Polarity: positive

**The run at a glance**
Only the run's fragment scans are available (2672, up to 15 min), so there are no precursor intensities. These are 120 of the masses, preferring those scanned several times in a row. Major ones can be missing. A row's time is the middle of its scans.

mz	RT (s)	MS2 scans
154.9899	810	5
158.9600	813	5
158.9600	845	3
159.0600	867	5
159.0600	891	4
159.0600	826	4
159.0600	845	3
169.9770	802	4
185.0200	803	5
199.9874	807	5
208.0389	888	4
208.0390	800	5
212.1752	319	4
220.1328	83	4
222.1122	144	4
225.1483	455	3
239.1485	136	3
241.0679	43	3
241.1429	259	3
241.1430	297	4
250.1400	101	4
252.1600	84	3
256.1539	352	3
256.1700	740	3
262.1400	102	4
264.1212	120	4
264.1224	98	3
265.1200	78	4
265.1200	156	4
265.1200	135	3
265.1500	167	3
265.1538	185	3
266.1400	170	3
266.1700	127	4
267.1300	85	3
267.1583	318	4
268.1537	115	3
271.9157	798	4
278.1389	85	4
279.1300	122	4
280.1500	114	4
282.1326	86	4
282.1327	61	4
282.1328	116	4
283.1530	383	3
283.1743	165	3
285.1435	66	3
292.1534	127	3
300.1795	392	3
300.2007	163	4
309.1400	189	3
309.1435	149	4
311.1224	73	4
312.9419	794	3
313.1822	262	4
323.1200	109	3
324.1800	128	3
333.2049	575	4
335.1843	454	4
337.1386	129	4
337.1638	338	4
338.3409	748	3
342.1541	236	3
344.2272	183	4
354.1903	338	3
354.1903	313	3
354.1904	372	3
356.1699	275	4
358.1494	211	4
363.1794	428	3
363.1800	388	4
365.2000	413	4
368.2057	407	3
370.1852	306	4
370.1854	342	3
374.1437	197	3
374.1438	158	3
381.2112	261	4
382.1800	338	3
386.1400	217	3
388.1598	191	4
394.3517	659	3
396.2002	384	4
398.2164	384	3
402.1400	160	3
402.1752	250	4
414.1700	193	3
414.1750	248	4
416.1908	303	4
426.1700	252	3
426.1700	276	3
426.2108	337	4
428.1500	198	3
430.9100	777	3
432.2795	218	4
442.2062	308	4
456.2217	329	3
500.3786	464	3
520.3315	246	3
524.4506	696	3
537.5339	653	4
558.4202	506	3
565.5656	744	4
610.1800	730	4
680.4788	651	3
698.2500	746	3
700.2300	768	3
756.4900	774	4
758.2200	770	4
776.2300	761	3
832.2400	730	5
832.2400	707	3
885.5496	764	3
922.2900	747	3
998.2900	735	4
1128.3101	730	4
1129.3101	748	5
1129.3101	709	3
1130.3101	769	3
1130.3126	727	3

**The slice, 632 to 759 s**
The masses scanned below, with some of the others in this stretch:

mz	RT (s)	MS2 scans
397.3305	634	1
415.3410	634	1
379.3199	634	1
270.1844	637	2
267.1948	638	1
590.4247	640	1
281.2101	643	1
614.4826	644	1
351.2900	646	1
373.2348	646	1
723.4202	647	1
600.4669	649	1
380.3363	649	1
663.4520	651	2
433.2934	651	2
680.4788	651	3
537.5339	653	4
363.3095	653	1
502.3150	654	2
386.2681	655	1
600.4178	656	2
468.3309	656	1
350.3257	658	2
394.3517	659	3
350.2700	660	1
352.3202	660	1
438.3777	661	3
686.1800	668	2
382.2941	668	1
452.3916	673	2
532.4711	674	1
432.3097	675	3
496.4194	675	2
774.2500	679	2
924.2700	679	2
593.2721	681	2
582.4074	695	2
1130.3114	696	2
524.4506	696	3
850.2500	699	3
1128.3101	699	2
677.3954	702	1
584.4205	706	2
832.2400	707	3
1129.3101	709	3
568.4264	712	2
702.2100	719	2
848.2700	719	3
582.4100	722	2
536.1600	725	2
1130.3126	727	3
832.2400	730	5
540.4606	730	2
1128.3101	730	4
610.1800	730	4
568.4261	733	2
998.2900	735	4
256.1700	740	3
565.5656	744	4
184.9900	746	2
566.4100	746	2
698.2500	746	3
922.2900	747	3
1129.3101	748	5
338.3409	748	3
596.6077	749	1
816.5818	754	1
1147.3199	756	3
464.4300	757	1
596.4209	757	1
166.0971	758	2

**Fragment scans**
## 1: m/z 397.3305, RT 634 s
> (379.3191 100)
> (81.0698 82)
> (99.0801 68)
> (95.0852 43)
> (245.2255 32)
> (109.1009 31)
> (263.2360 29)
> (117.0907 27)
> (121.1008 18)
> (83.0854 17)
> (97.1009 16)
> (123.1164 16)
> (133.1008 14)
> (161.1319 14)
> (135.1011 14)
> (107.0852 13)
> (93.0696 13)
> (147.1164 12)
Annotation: Probably MG 21:2, C24H44O4, as [M+H]+.
Peaks:
81.0698 = C6H9+
83.0854 = C6H11+
93.0696 = C7H9+
95.0852 = C7H11+
97.1009 = C7H13+
99.0801 = C6H11O+
107.0852 = C8H11+
109.1009 = C8H13+
117.0907 = C6H13O2+
123.1164 = C9H15+
135.1011 = C6H15O3+
147.1164 = C11H15+
161.1319 = C12H17+
263.2360 = C18H31O+ loss of C6H14O3
379.3191 = C24H43O3+ loss of H2O

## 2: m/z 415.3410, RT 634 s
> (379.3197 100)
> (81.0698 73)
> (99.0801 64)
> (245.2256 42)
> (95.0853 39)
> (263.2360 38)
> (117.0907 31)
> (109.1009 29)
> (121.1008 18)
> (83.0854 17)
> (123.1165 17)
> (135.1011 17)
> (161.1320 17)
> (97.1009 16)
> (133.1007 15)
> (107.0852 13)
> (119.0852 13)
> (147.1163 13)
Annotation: Likely formula C24H46O5 ([M+H]+, ion C24H47O5+). Class: Fatty Acyls.
Candidates for C24H46O5 [M+H]+, with the chance of each:
0.39 2,2-bis(hydroxymethyl)butyl (Z)-12-hydroxyoctadec-9-enoate, CCCCCCC(O)CC=CCCCCCCCC(=O)OCC(CC)(CO)CO
0.61 other
Peaks:
81.0698 = C6H9+
83.0854 = C6H11+
95.0853 = C7H11+
97.1009 = C7H13+
99.0801 = C6H11O+
107.0852 = C8H11+
109.1009 = C8H13+
117.0907 = C6H13O2+
119.0852 = C9H11+
123.1165 = C9H15+
135.1011 = C6H15O3+
147.1163 = C11H15+
161.1320 = C12H17+
379.3197 = C24H43O3+ loss of 2 H2O

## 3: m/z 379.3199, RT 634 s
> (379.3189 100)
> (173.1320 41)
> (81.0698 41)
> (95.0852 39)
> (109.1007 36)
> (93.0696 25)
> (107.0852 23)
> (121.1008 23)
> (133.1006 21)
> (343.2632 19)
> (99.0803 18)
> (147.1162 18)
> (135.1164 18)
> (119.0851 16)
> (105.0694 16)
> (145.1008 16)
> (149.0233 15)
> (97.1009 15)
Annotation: Appears at about the same time as scan 1, and the two masses fit one molecule, C24H44O4, as [M+H]+ there and [M+H-H2O]+ here. The ion is then C24H43O3+.
Peaks:
81.0698 = C6H9+
93.0696 = C7H9+
95.0852 = C7H11+
97.1009 = C7H13+
99.0803 = C6H11O+
105.0694 = C8H9+
107.0852 = C8H11+
109.1007 = C8H13+
119.0851 = C9H11+
135.1164 = C10H15+
147.1162 = C11H15+
173.1320 = C13H17+
379.3189 = C24H43O3+ precursor

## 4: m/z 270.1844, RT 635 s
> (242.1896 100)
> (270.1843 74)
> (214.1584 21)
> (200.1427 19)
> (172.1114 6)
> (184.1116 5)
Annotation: Ion formula C18H24NO+; adduct and structure open.
Peaks:
172.1114 = C12H14N+ loss of C6H10O
184.1116 = C13H14N+ loss of C5H10O
200.1427 = C14H18N+ loss of C4H6O
214.1584 = C15H20N+ loss of C3H4O
242.1896 = C17H24N+ loss of CO
270.1843 = C18H24NO+ precursor

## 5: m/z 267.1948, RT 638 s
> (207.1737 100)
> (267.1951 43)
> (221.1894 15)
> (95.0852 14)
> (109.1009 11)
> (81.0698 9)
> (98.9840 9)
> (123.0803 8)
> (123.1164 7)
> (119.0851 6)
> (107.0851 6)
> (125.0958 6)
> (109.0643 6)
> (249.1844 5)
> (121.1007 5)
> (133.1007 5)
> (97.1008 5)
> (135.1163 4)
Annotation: Likely formula C16H26O3 ([M+H]+, ion C16H27O3+).
Candidates for C16H26O3 [M+H]+, with the chance of each:
0.13 CCCCCCCc1oc(CCC(=O)O)c(C)c1C (in silico)
0.03 CCCCCCc1oc(CCCC(=O)O)c(C)c1C (in silico)
0.84 other
Peaks:
81.0698 = C6H9+ loss of C10H18O3
95.0852 = C7H11+ loss of C9H16O3
97.1008 = C7H13+ loss of C9H14O3
107.0851 = C8H11+ loss of C8H16O3
109.0643 = C7H9O+ loss of C9H18O2
109.1009 = C8H13+ loss of C8H14O3
119.0851 = C9H11+ loss of C7H16O3
123.0803 = C8H11O+ loss of C8H16O2
123.1164 = C9H15+ loss of C7H12O3
125.0958 = C8H13O+ loss of C8H14O2
135.1163 = C10H15+ loss of C6H12O3
207.1737 = C14H23O+ loss of C2H4O2
221.1894 = C15H25O+ loss of CH2O2
249.1844 = C16H25O2+ loss of H2O
267.1951 = C16H27O3+ precursor

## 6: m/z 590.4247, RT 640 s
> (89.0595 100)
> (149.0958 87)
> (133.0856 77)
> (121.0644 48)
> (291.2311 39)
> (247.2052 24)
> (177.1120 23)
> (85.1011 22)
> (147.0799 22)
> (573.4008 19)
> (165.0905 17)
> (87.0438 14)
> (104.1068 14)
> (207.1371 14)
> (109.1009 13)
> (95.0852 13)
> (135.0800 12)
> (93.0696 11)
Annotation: Ion formula C31H60NO9+; adduct and structure open.
Peaks:
85.1011 = C6H13+
87.0438 = C4H7O2+
93.0696 = C7H9+
95.0852 = C7H11+
109.1009 = C8H13+
121.0644 = C8H9O+
135.0800 = C9H11O+
147.0799 = C10H11O+
149.0958 = C10H13O+
165.0905 = C10H13O2+
207.1371 = C13H19O2+
247.2052 = C17H27O+
291.2311 = C19H31O2+

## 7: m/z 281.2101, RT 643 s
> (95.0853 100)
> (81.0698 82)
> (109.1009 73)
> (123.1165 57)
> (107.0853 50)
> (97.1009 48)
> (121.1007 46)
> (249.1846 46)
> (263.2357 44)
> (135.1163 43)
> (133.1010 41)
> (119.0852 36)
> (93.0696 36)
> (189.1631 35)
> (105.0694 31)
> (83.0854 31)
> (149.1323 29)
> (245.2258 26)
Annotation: Ion formula C17H29O3+; adduct and structure open.
Peaks:
81.0698 = C6H9+
83.0854 = C6H11+ loss of C11H18O3
93.0696 = C7H9+ loss of C10H20O3
95.0853 = C7H11+ loss of C10H18O3
97.1009 = C7H13+ loss of C10H16O3
105.0694 = C8H9+ loss of C9H20O3
107.0853 = C8H11+ loss of C9H18O3
109.1009 = C8H13+ loss of C9H16O3
119.0852 = C9H11+ loss of C8H18O3
123.1165 = C9H15+ loss of C8H14O3
135.1163 = C10H15+ loss of C7H14O3
149.1323 = C11H17+ loss of C6H12O3
189.1631 = C14H21+ loss of C3H8O3
249.1846 = C16H25O2+ loss of CH4O

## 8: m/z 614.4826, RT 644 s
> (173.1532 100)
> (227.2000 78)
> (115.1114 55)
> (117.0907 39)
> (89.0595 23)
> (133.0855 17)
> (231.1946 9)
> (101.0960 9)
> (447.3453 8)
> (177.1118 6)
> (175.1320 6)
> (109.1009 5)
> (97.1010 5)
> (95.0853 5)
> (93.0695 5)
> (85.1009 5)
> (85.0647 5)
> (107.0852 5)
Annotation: Likely formula C31H64O10 ([M+NH4]+, ion C31H68NO10+). Class: Organooxygen compounds.
Candidates for C31H64O10 [M+NH4]+, with the chance of each:
0.43 CCCCOCC(C)OCC(C)OCC(C)OCC(C)OCC(C)OCC(C)OCC(C)OCC(C)OCC(C)O
0.14 CCCCOC(C)COC(C)COC(C)COC(C)COC(C)COC(C)COC(C)COC(C)COC(C)CO
0.43 other
Peaks:
85.0647 = C5H9O+
85.1009 = C6H13+
89.0595 = C4H9O2+
93.0695 = C7H9+
95.0853 = C7H11+
97.1010 = C7H13+
101.0960 = C6H13O+
107.0852 = C8H11+
109.1009 = C8H13+
115.1114 = C7H15O+
117.0907 = C6H13O2+
173.1532 = C10H21O2+
175.1320 = C9H19O3+
177.1118 = C8H17O4+
227.2000 = C14H27O2+
231.1946 = C13H27O3+

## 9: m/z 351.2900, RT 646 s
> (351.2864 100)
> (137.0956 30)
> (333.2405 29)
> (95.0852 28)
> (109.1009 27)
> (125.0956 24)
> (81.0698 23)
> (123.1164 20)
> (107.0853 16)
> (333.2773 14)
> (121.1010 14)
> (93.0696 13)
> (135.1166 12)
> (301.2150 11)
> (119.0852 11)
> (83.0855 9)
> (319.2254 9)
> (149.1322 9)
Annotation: By mass alone: 149.1322 C11H17+, 137.0956 C9H13O+, 135.1166 C10H15+, 125.0956 C8H13O+, 123.1164 C9H15+, 119.0852 C9H11+, 109.1009 C8H13+, 107.0853 C8H11+, 95.0852 C7H11+, 93.0696 C7H9+, 83.0855 C6H11+, 81.0698 C6H9+.

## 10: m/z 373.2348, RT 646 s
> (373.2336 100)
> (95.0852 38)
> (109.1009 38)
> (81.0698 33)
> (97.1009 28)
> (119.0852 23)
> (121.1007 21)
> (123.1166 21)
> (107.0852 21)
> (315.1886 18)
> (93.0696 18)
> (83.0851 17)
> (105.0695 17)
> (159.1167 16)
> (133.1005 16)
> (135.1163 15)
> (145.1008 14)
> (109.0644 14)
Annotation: Ion formula C21H34NaO4+; adduct and structure open. Another ion of the same compound would help confirm this.
Peaks:
81.0698 = C6H9+
83.0851 = C6H11+
93.0696 = C7H9+
95.0852 = C7H11+
97.1009 = C7H13+
105.0695 = C8H9+
107.0852 = C8H11+
109.0644 = C7H9O+
109.1009 = C8H13+
119.0852 = C9H11+
123.1166 = C9H15+
135.1163 = C10H15+
159.1167 = C12H15+
373.2336 = C21H34NaO4+ precursor

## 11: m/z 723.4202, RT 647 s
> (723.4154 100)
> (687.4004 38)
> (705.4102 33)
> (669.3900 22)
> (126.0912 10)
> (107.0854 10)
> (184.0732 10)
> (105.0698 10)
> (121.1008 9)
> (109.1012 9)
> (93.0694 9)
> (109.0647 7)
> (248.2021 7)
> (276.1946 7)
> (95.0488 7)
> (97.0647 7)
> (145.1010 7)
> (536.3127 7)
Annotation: Ion formula probably C41H59N2O9+.
Peaks:
93.0694 = C7H9+
95.0488 = C6H7O+
97.0647 = C6H9O+
105.0698 = C8H9+
107.0854 = C8H11+
109.0647 = C7H9O+
109.1012 = C8H13+
126.0912 = C7H12NO+
276.1946 = C17H26NO2+
536.3127 = C33H44O6+•
669.3900 = C41H53N2O6+ loss of 3 H2O
687.4004 = C41H55N2O7+ loss of 2 H2O
705.4102 = C41H57N2O8+ loss of H2O
723.4154 = C41H59N2O9+ precursor

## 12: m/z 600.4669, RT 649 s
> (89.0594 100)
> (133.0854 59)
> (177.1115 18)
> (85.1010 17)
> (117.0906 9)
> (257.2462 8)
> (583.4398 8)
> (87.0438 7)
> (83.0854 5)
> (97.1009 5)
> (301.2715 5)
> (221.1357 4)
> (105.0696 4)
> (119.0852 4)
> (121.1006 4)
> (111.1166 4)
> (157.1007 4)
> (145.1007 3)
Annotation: Likely formula C30H62O10 ([M+NH4]+, ion C30H66NO10+). Class: Organooxygen compounds.
Candidates for C30H62O10 [M+NH4]+, with the chance of each:
0.51 CCCCCCCCCCOCC(C)OCC(C)OCCOCCOCCOCCOCCOCCOCCO
0.03 Polidocanol, CCCCCCCCCCCCOCCOCCOCCOCCOCCOCCOCCOCCOCCO
0.46 other
Peaks:
83.0854 = C6H11+
85.1010 = C6H13+
87.0438 = C4H7O2+
89.0594 = C4H9O2+
97.1009 = C7H13+
105.0696 = C8H9+
117.0906 = C6H13O2+
177.1115 = C8H17O4+
257.2462 = C16H33O2+
583.4398 = C30H63O10+ loss of NH3

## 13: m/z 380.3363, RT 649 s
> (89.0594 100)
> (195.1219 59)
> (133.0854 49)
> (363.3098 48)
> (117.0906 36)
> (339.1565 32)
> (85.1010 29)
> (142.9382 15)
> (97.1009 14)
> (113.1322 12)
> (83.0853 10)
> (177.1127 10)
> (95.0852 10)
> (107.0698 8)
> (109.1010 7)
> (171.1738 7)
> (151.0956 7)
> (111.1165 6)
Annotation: Likely 3,6,9,12-Tetraoxatetracosan-1-ol, CCCCCCCCCCCCOCCOCCOCCOCCO or a close isomer (C20H42O5, [M+NH4]+). Class: Organooxygen compounds.
Peaks:
83.0853 = C6H11+
85.1010 = C6H13+
95.0852 = C7H11+
97.1009 = C7H13+
107.0698 = C4H11O3+
109.1010 = C8H13+
111.1165 = C8H15+
113.1322 = C8H17+
117.0906 = C6H13O2+
151.0956 = C6H15O4+
171.1738 = C11H23O+
195.1219 = C8H19O5+ loss of C12H27N
363.3098 = C20H43O5+ loss of NH3

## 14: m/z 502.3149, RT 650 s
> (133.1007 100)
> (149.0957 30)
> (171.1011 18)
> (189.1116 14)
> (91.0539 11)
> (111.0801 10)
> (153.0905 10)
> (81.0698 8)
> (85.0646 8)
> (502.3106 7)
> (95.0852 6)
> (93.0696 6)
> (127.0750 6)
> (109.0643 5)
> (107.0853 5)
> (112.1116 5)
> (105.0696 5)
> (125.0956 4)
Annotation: Ion formula C29H44NO6+; adduct and structure open. Class: Benzene and substituted derivatives.
Peaks:
81.0698 = C6H9+
85.0646 = C5H9O+
91.0539 = C7H7+
93.0696 = C7H9+
95.0852 = C7H11+
105.0696 = C8H9+
107.0853 = C8H11+
109.0643 = C7H9O+
111.0801 = C7H11O+
125.0956 = C8H13O+
127.0750 = C7H11O2+
149.0957 = C10H13O+
153.0905 = C9H13O2+
171.1011 = C9H15O3+
189.1116 = C9H17O4+
502.3106 = C29H44NO6+ precursor

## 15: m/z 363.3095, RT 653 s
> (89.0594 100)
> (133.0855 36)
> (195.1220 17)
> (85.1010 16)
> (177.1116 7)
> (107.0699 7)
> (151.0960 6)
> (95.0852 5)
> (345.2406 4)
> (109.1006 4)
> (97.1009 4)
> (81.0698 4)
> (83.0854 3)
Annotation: Elutes with scan 13, and the two masses fit one molecule, C20H42O5, as [M+NH4]+ there and [M+H]+ here. That would make the ion C20H43O5+.
Peaks:
85.1010 = C6H13+
95.0852 = C7H11+
107.0699 = C4H11O3+
109.1006 = C8H13+
151.0960 = C6H15O4+
195.1220 = C8H19O5+ loss of C12H24

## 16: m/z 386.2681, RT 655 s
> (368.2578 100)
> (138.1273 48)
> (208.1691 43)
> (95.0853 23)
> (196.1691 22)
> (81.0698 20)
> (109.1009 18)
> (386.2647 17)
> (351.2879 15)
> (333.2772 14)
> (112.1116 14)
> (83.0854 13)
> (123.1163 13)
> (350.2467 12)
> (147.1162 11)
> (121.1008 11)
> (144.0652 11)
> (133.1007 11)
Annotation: Ion formula C24H36NO3+; adduct and structure open.
Peaks:
81.0698 = C6H9+
83.0854 = C6H11+
95.0853 = C7H11+
109.1009 = C8H13+
112.1116 = C7H14N+
123.1163 = C9H15+
138.1273 = C9H16N+
144.0652 = C6H10NO3+
147.1162 = C11H15+
196.1691 = C12H22NO+ loss of C12H14O2
208.1691 = C13H22NO+ loss of C11H14O2
350.2467 = C24H32NO+ loss of 2 H2O
368.2578 = C24H34NO2+ loss of H2O
386.2647 = C24H36NO3+ precursor

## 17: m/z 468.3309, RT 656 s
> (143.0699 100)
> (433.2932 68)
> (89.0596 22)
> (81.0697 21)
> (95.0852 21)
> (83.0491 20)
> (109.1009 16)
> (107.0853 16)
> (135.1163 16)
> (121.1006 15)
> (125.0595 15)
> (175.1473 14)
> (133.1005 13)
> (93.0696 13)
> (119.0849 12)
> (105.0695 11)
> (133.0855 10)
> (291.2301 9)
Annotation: Ion formula C26H46NO6+; adduct and structure open.
Peaks:
81.0697 = C6H9+
83.0491 = C5H7O+
93.0696 = C7H9+
95.0852 = C7H11+
105.0695 = C8H9+
107.0853 = C8H11+
109.1009 = C8H13+
119.0849 = C9H11+
125.0595 = C7H9O2+
135.1163 = C10H15+
143.0699 = C7H11O3+
175.1473 = C13H19+
291.2301 = C19H31O2+ loss of C7H15NO4
433.2932 = C26H41O5+ loss of H2O + NH3

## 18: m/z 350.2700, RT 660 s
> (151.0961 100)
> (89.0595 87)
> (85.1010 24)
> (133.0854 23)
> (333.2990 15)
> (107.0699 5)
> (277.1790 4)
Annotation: Ion formula probably C21H36NO3+.
Peaks:
85.1010 = C6H13+
107.0699 = C4H11O3+
277.1790 = C17H25O3+ loss of C4H11N

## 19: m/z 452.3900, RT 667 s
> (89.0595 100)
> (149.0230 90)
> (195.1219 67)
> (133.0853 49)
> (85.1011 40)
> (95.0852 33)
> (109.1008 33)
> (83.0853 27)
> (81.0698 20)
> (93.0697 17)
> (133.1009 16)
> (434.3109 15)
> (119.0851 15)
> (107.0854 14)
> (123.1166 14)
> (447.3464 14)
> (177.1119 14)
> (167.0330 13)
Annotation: By mass alone: 123.1166 C9H15+, 119.0851 C9H11+, 109.1008 C8H13+, 107.0854 C8H11+, 95.0852 C7H11+, 93.0697 C7H9+, 89.0595 C4H9O2+, 85.1011 C6H13+, 83.0853 C6H11+, 81.0698 C6H9+. Possible markers: 89.0595 (polyethylene glycol unit).

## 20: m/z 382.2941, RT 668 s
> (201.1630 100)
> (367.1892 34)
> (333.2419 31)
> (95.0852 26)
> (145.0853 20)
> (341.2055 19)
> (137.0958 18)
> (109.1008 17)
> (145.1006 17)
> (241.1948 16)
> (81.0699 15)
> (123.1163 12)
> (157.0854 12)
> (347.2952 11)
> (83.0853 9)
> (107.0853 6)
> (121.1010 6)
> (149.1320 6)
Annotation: Tentatively COCC1=CCC2C(C)(C)CCCC2(C)C12CCC(C)(CC(=O)OC)O2 or a related isomer (C22H36O4, [M+NH4]+). Class: Prenol lipids.
Candidates for C22H36O4 [M+NH4]+, with the chance of each:
0.43 COCC1=CCC2C(C)(C)CCCC2(C)C12CCC(C)(CC(=O)OC)O2
0.57 other
Peaks:
81.0699 = C6H9+
83.0853 = C6H11+
95.0852 = C7H11+
107.0853 = C8H11+
109.1008 = C8H13+
123.1163 = C9H15+
137.0958 = C9H13O+
149.1320 = C11H17+
157.0854 = C8H13O3+
201.1630 = C15H21+
333.2419 = C21H33O3+

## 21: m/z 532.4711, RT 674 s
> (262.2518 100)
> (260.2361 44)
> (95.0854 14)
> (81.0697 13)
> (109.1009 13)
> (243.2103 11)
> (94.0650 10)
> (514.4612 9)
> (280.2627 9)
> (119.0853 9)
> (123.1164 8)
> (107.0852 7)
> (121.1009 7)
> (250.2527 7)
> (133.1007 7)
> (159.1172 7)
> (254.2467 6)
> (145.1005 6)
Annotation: Tentatively the lipid Cer 34:4;O2 (C34H61NO3, [M+H]+).
Peaks:
81.0697 = C6H9+
94.0650 = C6H8N+
95.0854 = C7H11+
107.0852 = C8H11+
109.1009 = C8H13+
119.0853 = C9H11+
123.1164 = C9H15+
159.1172 = C12H15+
243.2103 = C18H27+
250.2527 = C17H32N+
254.2467 = C16H32NO+
260.2361 = C18H30N+
262.2518 = C18H32N+
280.2627 = C18H34NO+
514.4612 = C34H60NO2+ loss of H2O

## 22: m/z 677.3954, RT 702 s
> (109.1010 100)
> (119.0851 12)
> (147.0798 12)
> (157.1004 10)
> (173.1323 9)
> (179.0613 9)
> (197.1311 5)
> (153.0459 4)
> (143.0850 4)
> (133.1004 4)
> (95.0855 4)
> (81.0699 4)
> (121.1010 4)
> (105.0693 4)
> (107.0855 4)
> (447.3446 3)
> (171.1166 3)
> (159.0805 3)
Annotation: By mass alone: 173.1323 C13H17+, 157.1004 C12H13+, 119.0851 C9H11+, 109.1010 C8H13+. Ranked ion formulas (unconfirmed): C41H58O6P+ 0.38.

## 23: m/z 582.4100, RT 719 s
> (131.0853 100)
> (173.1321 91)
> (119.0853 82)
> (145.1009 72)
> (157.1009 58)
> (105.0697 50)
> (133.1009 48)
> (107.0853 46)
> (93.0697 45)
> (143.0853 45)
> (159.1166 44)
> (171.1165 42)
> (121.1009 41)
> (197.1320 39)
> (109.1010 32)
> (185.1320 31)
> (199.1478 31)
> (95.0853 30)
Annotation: By mass alone: 173.1321 C13H17+, 171.1165 C13H15+, 159.1166 C12H15+, 157.1009 C12H13+, 143.0853 C11H11+, 131.0853 C10H11+, 119.0853 C9H11+, 109.1010 C8H13+, 107.0853 C8H11+, 105.0697 C8H9+, 95.0853 C7H11+, 93.0697 C7H9+.

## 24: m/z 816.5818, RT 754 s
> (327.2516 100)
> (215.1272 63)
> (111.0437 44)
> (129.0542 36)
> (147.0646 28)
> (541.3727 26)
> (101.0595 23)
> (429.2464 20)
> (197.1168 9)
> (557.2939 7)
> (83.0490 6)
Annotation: By mass alone: 147.0646 C6H11O4+, 129.0542 C6H9O3+, 111.0437 C6H7O2+, 101.0595 C5H9O2+, 83.0490 C5H7O+.

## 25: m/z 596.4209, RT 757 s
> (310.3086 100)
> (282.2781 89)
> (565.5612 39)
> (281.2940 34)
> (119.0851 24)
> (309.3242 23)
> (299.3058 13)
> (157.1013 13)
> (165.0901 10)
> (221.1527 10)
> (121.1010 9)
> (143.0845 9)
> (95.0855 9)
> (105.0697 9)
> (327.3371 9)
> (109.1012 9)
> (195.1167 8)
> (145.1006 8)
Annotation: By mass alone: 119.0851 C9H11+, 109.1012 C8H13+, 105.0697 C8H9+, 95.0855 C7H11+.

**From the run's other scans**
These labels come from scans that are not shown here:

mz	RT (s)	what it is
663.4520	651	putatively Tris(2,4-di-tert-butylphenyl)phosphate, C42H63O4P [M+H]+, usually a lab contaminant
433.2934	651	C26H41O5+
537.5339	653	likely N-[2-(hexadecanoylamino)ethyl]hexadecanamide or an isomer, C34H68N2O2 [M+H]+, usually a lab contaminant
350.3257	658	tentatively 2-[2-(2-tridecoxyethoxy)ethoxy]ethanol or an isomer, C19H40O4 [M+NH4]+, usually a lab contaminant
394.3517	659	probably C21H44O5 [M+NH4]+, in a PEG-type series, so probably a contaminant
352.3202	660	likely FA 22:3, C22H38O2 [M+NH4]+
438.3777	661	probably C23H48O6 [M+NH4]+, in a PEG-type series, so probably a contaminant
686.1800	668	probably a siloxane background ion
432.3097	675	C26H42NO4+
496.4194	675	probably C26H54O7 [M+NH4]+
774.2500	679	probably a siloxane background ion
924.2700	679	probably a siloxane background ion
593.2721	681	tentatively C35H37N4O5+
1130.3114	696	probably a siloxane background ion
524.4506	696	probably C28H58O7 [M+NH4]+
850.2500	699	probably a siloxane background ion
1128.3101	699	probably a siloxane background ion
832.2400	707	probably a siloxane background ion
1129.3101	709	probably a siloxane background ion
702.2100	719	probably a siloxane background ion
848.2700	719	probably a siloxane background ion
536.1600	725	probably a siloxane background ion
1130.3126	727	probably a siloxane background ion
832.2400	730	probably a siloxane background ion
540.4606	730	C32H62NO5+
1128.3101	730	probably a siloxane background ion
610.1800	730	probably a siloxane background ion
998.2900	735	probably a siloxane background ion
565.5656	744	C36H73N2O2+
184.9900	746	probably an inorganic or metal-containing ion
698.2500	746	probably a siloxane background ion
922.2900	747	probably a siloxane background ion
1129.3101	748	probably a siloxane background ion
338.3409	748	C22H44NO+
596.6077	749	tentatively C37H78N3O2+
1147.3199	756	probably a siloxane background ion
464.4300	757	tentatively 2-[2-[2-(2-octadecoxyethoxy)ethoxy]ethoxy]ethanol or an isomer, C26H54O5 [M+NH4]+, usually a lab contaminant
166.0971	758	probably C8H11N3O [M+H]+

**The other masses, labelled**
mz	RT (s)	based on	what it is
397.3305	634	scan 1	likely MG 21:2, C24H44O4 [M+H]+
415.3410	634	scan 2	probably C24H46O5 [M+H]+
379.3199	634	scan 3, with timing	probably [M+H-H2O]+ of the molecule that gives 397.3305 (likely MG 21:2)
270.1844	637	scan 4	C18H24NO+
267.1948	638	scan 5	probably C16H26O3 [M+H]+
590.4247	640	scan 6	C31H60NO9+, in a PEG-type series, so probably a contaminant
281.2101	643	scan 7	C17H29O3+
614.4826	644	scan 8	probably C31H64O10 [M+NH4]+, in a PEG-type series, so probably a contaminant
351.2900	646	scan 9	no label
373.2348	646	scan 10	probably C21H34NaO4+
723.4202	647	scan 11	tentatively C41H59N2O9+
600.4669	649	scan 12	probably C30H62O10 [M+NH4]+, in a PEG-type series, so probably a contaminant
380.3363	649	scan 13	likely 3,6,9,12-Tetraoxatetracosan-1-ol or an isomer, C20H42O5 [M+NH4]+, usually a lab contaminant
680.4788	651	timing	probably [M+NH4]+ of the molecule that gives 663.4520 (putatively Tris(2,4-di-tert-butylphenyl)phosphate), usually a lab contaminant
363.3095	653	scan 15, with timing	probably [M+H]+ of the molecule that gives 380.3363 (likely 3,6,9,12-Tetraoxatetracosan-1-ol or an isomer), usually a lab contaminant
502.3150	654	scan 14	C29H44NO6+
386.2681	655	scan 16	C24H36NO3+
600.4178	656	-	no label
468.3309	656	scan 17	C26H46NO6+
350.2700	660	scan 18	tentatively C21H36NO3+
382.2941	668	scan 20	tentatively COCC1=CCC2C(C)(C)CCCC2(C)C12CCC(C)(CC(=O)OC)O2 or an isomer, C22H36O4 [M+NH4]+
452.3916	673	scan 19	no label
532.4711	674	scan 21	tentatively Cer 34:4;O2, C34H61NO3 [M+H]+
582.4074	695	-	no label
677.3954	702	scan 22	no label
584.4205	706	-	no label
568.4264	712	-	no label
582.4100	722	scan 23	no label
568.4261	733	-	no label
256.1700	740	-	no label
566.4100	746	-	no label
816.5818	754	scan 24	no label
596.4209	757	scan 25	no label

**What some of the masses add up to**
- At 634 s, 2 masses probably come from one molecule, likely MG 21:2 (C24H44O4): 397.3305 [M+H]+ and 379.3199 [M+H-H2O]+.
- At 649 s, 2 masses probably come from one molecule, likely 3,6,9,12-Tetraoxatetracosan-1-ol or an isomer (C20H42O5), usually a lab contaminant: 380.3363 [M+NH4]+ and 363.3095 [M+H]+.
- At 651 s, 2 masses probably come from one molecule, putatively Tris(2,4-di-tert-butylphenyl)phosphate (C42H63O4P), usually a lab contaminant: 663.4520 [M+H]+ and 680.4788 [M+NH4]+.